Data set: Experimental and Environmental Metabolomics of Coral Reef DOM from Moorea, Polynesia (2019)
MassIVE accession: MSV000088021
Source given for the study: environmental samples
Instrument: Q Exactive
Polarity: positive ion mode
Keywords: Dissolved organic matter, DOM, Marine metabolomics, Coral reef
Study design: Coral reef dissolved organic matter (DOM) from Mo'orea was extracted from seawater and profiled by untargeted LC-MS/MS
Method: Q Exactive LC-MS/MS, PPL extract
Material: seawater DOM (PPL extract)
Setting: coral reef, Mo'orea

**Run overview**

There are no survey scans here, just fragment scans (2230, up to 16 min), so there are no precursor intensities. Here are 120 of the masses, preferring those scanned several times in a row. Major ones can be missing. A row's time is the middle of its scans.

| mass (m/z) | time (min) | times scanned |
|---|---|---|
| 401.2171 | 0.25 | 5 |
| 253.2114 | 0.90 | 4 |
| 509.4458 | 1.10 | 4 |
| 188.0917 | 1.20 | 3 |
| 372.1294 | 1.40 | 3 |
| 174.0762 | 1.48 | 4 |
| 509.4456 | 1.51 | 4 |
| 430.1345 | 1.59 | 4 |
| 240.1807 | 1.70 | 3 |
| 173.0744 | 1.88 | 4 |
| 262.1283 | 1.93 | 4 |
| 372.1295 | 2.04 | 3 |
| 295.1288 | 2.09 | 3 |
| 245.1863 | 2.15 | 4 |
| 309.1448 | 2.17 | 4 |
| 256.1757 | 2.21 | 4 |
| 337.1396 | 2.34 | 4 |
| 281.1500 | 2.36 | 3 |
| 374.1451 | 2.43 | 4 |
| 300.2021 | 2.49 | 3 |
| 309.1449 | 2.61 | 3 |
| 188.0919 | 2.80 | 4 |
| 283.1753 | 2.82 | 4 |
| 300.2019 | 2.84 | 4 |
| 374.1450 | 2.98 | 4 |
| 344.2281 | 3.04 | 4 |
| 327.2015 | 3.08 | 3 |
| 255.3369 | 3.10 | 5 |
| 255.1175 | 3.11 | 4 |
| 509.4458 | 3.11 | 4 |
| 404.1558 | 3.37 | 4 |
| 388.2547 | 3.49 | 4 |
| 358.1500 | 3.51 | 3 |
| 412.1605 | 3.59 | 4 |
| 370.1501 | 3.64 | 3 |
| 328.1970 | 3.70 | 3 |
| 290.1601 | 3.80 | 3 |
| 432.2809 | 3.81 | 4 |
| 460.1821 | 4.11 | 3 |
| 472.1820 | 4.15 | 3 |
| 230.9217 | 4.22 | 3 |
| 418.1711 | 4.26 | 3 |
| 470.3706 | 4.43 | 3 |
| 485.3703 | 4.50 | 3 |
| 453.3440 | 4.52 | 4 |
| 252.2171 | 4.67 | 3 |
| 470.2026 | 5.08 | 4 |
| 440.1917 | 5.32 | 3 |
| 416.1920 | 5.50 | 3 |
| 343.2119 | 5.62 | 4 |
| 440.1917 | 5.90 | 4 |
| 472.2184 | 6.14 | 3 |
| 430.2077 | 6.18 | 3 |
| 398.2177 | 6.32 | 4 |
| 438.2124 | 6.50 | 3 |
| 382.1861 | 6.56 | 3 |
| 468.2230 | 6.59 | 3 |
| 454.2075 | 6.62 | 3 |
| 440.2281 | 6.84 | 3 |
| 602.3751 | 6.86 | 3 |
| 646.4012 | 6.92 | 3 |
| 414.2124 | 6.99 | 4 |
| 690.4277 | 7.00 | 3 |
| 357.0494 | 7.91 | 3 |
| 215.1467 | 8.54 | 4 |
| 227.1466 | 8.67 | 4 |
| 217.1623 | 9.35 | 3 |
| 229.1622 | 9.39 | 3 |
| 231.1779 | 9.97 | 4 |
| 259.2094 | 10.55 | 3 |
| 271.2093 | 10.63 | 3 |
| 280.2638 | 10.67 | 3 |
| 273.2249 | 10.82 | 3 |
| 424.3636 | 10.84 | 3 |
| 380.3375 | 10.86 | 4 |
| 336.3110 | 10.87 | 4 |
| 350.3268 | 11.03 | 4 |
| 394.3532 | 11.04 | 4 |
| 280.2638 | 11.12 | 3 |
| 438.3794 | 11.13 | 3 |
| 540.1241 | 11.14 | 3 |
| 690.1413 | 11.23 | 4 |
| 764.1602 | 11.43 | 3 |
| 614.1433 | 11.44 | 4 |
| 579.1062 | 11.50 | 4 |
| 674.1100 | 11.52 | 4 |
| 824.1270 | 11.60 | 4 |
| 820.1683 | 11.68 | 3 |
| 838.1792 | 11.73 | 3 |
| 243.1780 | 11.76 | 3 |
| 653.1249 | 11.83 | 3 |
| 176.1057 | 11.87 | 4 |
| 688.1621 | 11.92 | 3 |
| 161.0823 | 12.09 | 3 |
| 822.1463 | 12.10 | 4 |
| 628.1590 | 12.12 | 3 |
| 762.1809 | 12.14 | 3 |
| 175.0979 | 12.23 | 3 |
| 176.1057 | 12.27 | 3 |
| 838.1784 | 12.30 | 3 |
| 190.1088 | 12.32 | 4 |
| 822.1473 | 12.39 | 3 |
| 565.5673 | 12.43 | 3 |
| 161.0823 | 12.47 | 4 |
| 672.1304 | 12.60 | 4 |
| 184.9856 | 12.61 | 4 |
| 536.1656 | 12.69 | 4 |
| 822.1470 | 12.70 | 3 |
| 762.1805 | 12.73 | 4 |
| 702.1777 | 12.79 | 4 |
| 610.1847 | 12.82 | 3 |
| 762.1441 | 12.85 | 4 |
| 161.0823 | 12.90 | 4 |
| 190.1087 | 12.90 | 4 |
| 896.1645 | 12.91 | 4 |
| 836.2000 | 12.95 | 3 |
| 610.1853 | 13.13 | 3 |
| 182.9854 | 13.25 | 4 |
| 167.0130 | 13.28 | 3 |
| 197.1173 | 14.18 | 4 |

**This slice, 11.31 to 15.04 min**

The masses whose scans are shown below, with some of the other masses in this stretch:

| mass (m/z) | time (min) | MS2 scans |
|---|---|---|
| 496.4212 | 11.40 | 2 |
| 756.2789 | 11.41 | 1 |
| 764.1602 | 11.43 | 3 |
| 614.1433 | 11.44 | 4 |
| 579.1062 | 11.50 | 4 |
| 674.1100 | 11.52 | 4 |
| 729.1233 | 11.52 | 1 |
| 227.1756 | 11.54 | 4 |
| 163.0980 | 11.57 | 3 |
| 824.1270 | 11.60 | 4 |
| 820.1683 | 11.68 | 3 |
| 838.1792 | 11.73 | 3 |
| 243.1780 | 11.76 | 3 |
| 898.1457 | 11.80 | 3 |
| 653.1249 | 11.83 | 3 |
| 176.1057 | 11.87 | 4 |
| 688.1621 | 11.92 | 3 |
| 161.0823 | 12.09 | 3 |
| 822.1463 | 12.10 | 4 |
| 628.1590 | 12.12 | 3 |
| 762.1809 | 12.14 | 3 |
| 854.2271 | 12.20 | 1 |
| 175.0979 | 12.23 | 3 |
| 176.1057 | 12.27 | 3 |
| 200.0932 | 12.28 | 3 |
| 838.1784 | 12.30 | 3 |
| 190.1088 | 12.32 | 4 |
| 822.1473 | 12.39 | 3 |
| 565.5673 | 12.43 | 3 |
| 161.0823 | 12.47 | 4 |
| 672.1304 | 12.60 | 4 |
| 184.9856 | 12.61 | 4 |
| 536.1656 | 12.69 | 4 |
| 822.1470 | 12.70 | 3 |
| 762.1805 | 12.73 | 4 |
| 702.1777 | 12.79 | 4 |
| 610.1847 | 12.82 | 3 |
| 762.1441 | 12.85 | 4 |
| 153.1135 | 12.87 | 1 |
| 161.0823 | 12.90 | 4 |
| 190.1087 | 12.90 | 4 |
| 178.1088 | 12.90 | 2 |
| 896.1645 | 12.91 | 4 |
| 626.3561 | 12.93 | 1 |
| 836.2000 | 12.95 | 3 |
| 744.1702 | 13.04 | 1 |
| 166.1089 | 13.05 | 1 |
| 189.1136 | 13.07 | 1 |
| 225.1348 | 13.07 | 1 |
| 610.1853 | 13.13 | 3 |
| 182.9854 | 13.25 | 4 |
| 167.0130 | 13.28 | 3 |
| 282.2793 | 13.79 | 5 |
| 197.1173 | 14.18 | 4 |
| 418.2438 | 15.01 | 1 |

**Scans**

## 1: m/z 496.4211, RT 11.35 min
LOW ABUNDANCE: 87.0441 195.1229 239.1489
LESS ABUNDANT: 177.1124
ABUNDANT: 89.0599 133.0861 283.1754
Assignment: Likely formula C26H54O7 ([M+NH4]+, ion C26H58NO7+). Likely class: Organooxygen compounds.
Annotated peaks:
m/z 195.1229 C8H19O5+
m/z 239.1489 C10H23O6+
m/z 283.1754 C12H27O7+

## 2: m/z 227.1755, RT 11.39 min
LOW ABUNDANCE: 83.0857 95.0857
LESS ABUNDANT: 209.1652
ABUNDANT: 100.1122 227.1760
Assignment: Composition C12H23N2O2+; not identified further.
Annotated peaks:
m/z 83.0857 C6H11+
m/z 100.1122 C6H14N+
m/z 209.1652 C12H21N2O+ (loss of H2O)
m/z 227.1760 C12H23N2O2+ (precursor)

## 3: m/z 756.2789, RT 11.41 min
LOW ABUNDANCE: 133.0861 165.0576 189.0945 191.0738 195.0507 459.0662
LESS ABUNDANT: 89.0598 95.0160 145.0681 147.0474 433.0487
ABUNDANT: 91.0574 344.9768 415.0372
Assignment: By mass alone: 133.0861 C6H13O3+, 89.0598 C4H9O2+.

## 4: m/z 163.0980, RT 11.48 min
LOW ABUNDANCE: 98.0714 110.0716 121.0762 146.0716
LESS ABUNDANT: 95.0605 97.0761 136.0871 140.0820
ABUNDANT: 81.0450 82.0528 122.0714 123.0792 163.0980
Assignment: Composition C8H11N4+; not identified further.
Annotated peaks:
m/z 81.0450 C4H5N2+ (loss of C4H6N2)
m/z 95.0605 C5H7N2+ (loss of C3H4N2)
m/z 97.0761 C5H9N2+ (loss of C3H2N2)
m/z 122.0714 C6H8N3+ (loss of C2H3N)
m/z 123.0792 C6H9N3+•
m/z 136.0871 C7H10N3+ (loss of HCN)
m/z 163.0980 C8H11N4+ (precursor)

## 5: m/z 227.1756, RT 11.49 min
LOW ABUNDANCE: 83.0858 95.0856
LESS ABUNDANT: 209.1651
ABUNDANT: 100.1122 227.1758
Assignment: Composition C12H23N2O2+; not identified further.
Annotated peaks:
m/z 83.0858 C6H11+
m/z 100.1122 C6H14N+
m/z 209.1651 C12H21N2O+ (loss of H2O)
m/z 227.1758 C12H23N2O2+ (precursor)

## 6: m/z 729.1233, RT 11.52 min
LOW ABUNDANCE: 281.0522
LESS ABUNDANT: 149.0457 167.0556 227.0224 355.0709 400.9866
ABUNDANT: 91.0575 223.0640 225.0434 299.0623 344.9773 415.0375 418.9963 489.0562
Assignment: Likely siloxane background ion.

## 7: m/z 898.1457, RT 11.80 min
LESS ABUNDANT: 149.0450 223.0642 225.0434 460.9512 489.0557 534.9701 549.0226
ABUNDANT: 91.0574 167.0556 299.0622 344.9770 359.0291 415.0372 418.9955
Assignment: Likely siloxane background ion.

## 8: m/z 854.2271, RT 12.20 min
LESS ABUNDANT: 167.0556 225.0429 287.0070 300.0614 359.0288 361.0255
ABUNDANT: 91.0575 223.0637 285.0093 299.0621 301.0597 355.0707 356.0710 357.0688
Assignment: Unknown.

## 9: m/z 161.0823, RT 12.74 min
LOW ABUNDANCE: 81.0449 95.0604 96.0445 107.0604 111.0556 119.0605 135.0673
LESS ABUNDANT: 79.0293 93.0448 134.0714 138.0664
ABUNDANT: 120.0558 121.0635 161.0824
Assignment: Composition C8H9N4+; not identified further.
Annotated peaks:
m/z 79.0293 C4H3N2+ (loss of C4H6N2)
m/z 93.0448 C5H5N2+ (loss of C3H4N2)
m/z 95.0604 C5H7N2+ (loss of C3H2N2)
m/z 119.0605 C7H7N2+ (loss of CH2N2)
m/z 120.0558 C6H6N3+ (loss of C2H3N)
m/z 121.0635 C6H7N3+•
m/z 134.0714 C7H8N3+ (loss of HCN)
m/z 161.0824 C8H9N4+ (precursor)

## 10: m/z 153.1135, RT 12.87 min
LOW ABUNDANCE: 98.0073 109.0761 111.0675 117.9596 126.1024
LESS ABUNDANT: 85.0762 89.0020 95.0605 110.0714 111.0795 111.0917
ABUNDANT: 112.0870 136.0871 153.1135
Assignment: Composition C7H13N4+; not identified further.
Annotated peaks:
m/z 85.0762 C4H9N2+ (loss of C3H4N2)
m/z 95.0605 C5H7N2+ (loss of C2H6N2)
m/z 109.0761 C6H9N2+ (loss of CH4N2)
m/z 110.0714 C5H8N3+ (loss of C2H5N)
m/z 111.0675 C4H7N4+ (loss of C3H6)
m/z 111.0917 C6H11N2+ (loss of CH2N2)
m/z 112.0870 C5H10N3+ (loss of C2H3N)
m/z 126.1024 C6H12N3+ (loss of HCN)
m/z 136.0871 C7H10N3+ (loss of NH3)
m/z 153.1135 C7H13N4+ (precursor)

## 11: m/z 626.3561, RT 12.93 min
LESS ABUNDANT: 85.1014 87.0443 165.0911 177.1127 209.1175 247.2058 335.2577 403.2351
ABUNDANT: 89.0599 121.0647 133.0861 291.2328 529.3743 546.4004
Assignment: Tentative composition C29H56NO11S+.
Annotated peaks:
m/z 85.1014 C6H13+
m/z 87.0443 C4H7O2+
m/z 89.0599 C4H9O2+
m/z 121.0647 C8H9O+
m/z 133.0861 C6H13O3+
m/z 165.0911 C10H13O2+
m/z 177.1127 C8H17O4+
m/z 209.1175 C12H17O3+
m/z 247.2058 C17H27O+
m/z 291.2328 C19H31O2+
m/z 335.2577 C21H35O3+
m/z 529.3743 C29H53O8+ (loss of H3NO3S)
m/z 546.4004 C29H56NO8+ (loss of SO3)

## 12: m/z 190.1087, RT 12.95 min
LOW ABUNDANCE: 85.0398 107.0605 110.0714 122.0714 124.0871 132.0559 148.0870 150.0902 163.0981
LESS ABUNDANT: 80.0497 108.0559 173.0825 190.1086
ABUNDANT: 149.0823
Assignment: Composition C9H12N5+; not identified further.
Annotated peaks:
m/z 80.0497 C5H6N+
m/z 107.0605 C6H7N2+ (loss of C3H5N3)
m/z 108.0559 C5H6N3+ (loss of C4H6N2)
m/z 122.0714 C6H8N3+ (loss of C3H4N2)
m/z 124.0871 C6H10N3+ (loss of C3H2N2)
m/z 132.0559 C7H6N3+ (loss of C2H6N2)
m/z 148.0870 C8H10N3+ (loss of CH2N2)
m/z 149.0823 C7H9N4+ (loss of C2H3N)
m/z 163.0981 C8H11N4+ (loss of HCN)
m/z 173.0825 C9H9N4+ (loss of NH3)
m/z 190.1086 C9H12N5+ (precursor)

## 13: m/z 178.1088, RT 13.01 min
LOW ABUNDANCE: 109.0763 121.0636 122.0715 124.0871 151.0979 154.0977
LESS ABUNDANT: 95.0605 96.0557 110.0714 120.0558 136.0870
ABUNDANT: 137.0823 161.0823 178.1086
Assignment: Composition C8H12N5+; not identified further.
Annotated peaks:
m/z 95.0605 C5H7N2+ (loss of C3H5N3)
m/z 96.0557 C4H6N3+ (loss of C4H6N2)
m/z 109.0763 C6H9N2+ (loss of C2H3N3)
m/z 110.0714 C5H8N3+ (loss of C3H4N2)
m/z 120.0558 C6H6N3+ (loss of C2H6N2)
m/z 122.0715 C6H8N3+ (loss of C2H4N2)
m/z 124.0871 C6H10N3+ (loss of C2H2N2)
m/z 136.0870 C7H10N3+ (loss of CH2N2)
m/z 137.0823 C6H9N4+ (loss of C2H3N)
m/z 151.0979 C7H11N4+ (loss of HCN)
m/z 161.0823 C8H9N4+ (loss of NH3)
m/z 178.1086 C8H12N5+ (precursor)

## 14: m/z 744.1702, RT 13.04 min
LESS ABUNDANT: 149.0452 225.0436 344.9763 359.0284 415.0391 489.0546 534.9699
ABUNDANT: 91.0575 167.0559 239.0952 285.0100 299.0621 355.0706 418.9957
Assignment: Likely siloxane background ion.

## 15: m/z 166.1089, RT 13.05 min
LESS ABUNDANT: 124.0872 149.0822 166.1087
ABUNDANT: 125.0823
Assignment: Composition C7H12N5+; not identified further.
Annotated peaks:
m/z 124.0872 C6H10N3+ (loss of CH2N2)
m/z 125.0823 C5H9N4+ (loss of C2H3N)
m/z 149.0822 C7H9N4+ (loss of NH3)
m/z 166.1087 C7H12N5+ (precursor)

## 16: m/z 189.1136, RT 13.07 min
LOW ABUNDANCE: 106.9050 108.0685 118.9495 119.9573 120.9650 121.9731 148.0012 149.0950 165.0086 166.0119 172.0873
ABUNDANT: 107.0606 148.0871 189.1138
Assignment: Composition C10H13N4+; not identified further.
Annotated peaks:
m/z 107.0606 C6H7N2+ (loss of C4H6N2)
m/z 148.0871 C8H10N3+ (loss of C2H3N)
m/z 172.0873 C10H10N3+ (loss of NH3)
m/z 189.1138 C10H13N4+ (precursor)

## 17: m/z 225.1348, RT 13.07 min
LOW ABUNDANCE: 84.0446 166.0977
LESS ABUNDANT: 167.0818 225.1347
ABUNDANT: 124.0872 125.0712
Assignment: Tentative composition C10H17N4O2+. Another ion of the same compound would help confirm this.
Annotated peaks:
m/z 84.0446 C4H6NO+
m/z 124.0872 C6H10N3+
m/z 125.0712 C6H9N2O+
m/z 167.0818 C8H11N2O2+ (loss of C2H6N2)
m/z 225.1347 C10H17N4O2+ (precursor)

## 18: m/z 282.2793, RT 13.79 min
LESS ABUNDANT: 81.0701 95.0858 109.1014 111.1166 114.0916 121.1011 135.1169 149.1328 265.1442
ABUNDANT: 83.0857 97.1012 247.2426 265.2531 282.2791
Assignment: [M+H]+ of C18H35NO. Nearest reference: FA 18:1 amide; the fit is partial. Belongs to fatty acid amide.
Annotated peaks:
m/z 81.0701 C6H9+
m/z 83.0857 C6H11+
m/z 95.0858 C7H11+
m/z 97.1012 C7H13+
m/z 109.1014 C8H13+
m/z 111.1166 C8H15+
m/z 114.0916 C6H12NO+
m/z 121.1011 C9H13+
m/z 135.1169 C10H15+
m/z 149.1328 C11H17+
m/z 247.2426 C18H31+ (loss of H2O + NH3)
m/z 265.2531 C18H33O+ (loss of NH3)
m/z 282.2791 C18H36NO+ (precursor)

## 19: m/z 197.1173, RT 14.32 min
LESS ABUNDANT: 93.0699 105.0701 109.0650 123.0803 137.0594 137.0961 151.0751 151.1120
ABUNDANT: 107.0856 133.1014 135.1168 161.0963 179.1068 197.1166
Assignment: Level 3: C11H16O3 | [M+H]+ | Loliolide or isomer | CC1(C)CC(O)CC2(C)OC(=O)C=C12. Compound class: Benzofurans.
Annotated peaks:
m/z 93.0699 C7H9+
m/z 105.0701 C8H9+ (loss of C3H8O3)
m/z 107.0856 C8H11+ (loss of C3H6O3)
m/z 109.0650 C7H9O+ (loss of C4H8O2)
m/z 123.0803 C8H11O+ (loss of C3H6O2)
m/z 133.1014 C10H13+ (loss of CH2O2 + H2O)
m/z 135.1168 C10H15+ (loss of CH2O3)
m/z 137.0594 C8H9O2+ (loss of C3H8O)
m/z 137.0961 C9H13O+ (loss of C2H4O2)
m/z 151.0751 C9H11O2+ (loss of C2H6O)
m/z 151.1120 C10H15O+ (loss of CH2O2)
m/z 161.0963 C11H13O+ (loss of 2 H2O)
m/z 179.1068 C11H15O2+ (loss of H2O)
m/z 197.1166 C11H17O3+ (precursor)

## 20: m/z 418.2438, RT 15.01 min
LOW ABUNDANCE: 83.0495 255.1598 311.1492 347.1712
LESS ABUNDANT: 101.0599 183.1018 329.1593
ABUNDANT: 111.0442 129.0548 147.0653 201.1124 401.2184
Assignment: [M+NH4]+ of C20H32O8. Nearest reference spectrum (AA-BD)2 cylic, O=C1CCCCC(=O)OCCCCOC(=O)CCCCC(=O)OCCCCO1; the fit is partial, so an isomer is as likely.
Annotated peaks:
m/z 83.0495 C5H7O+
m/z 101.0599 C5H9O2+
m/z 111.0442 C6H7O2+
m/z 129.0548 C6H9O3+
m/z 147.0653 C6H11O4+
m/z 183.1018 C10H15O3+
m/z 201.1124 C10H17O4+
m/z 255.1598 C14H23O4+
m/z 401.2184 C20H33O8+ (loss of NH3)

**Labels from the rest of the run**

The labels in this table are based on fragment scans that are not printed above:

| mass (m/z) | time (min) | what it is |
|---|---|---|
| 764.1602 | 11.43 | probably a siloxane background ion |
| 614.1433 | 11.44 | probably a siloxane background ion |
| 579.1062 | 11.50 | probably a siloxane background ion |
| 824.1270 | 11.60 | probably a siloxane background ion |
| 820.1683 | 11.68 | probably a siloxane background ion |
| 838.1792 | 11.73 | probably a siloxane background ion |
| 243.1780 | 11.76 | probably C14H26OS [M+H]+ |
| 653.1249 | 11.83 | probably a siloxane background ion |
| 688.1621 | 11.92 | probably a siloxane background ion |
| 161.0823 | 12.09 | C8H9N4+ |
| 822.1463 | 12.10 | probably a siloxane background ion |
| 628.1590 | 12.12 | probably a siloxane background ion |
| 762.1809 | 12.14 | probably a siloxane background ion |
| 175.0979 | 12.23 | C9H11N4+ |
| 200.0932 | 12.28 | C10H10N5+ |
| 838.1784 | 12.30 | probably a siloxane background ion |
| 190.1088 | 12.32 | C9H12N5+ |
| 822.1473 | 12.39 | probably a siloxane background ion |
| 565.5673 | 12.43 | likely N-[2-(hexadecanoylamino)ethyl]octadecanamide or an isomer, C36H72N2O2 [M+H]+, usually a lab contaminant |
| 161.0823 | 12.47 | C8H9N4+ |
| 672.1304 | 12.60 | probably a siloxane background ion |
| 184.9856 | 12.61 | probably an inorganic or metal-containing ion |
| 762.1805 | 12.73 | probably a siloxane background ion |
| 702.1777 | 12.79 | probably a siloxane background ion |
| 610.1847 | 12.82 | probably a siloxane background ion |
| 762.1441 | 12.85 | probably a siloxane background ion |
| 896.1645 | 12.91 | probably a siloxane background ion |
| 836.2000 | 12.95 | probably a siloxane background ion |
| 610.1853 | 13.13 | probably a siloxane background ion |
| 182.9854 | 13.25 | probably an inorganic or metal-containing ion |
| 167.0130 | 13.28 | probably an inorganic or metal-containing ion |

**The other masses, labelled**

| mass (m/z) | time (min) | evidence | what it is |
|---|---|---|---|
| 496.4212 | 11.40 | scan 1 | probably C26H54O7 [M+NH4]+, in a PEG-type series, so probably a contaminant |
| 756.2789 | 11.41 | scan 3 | no label |
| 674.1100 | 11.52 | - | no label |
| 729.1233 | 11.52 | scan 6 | probably a siloxane background ion |
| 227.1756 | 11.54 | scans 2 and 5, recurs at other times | C12H23N2O2+ (perhaps background, or a peak's tail) |
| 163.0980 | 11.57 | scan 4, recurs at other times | C8H11N4+ (perhaps background, or a peak's tail) |
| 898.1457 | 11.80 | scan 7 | probably a siloxane background ion |
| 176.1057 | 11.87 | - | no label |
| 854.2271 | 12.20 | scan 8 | no label |
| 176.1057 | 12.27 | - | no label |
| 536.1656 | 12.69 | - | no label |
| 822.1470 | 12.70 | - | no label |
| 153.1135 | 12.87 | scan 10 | C7H13N4+ |
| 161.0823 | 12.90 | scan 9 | C8H9N4+ |
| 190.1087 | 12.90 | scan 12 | C9H12N5+ |
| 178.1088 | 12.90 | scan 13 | C8H12N5+ |
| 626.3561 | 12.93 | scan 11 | tentatively C29H56NO11S+ |
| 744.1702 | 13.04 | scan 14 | probably a siloxane background ion |
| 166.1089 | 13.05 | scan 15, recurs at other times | C7H12N5+ (perhaps background, or a peak's tail) |
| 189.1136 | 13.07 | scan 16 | C10H13N4+ |
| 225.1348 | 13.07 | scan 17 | tentatively C10H17N4O2+ |
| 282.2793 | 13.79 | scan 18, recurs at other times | tentatively FA 18:1 amide or an isomer, C18H35NO [M+H]+, usually a lab contaminant (perhaps background, or a peak's tail) |
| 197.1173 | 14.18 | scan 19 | tentatively Loliolide or an isomer, C11H16O3 [M+H]+ |
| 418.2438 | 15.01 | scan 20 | tentatively (AA-BD)2 cylic or an isomer, C20H32O8 [M+NH4]+, usually a lab contaminant |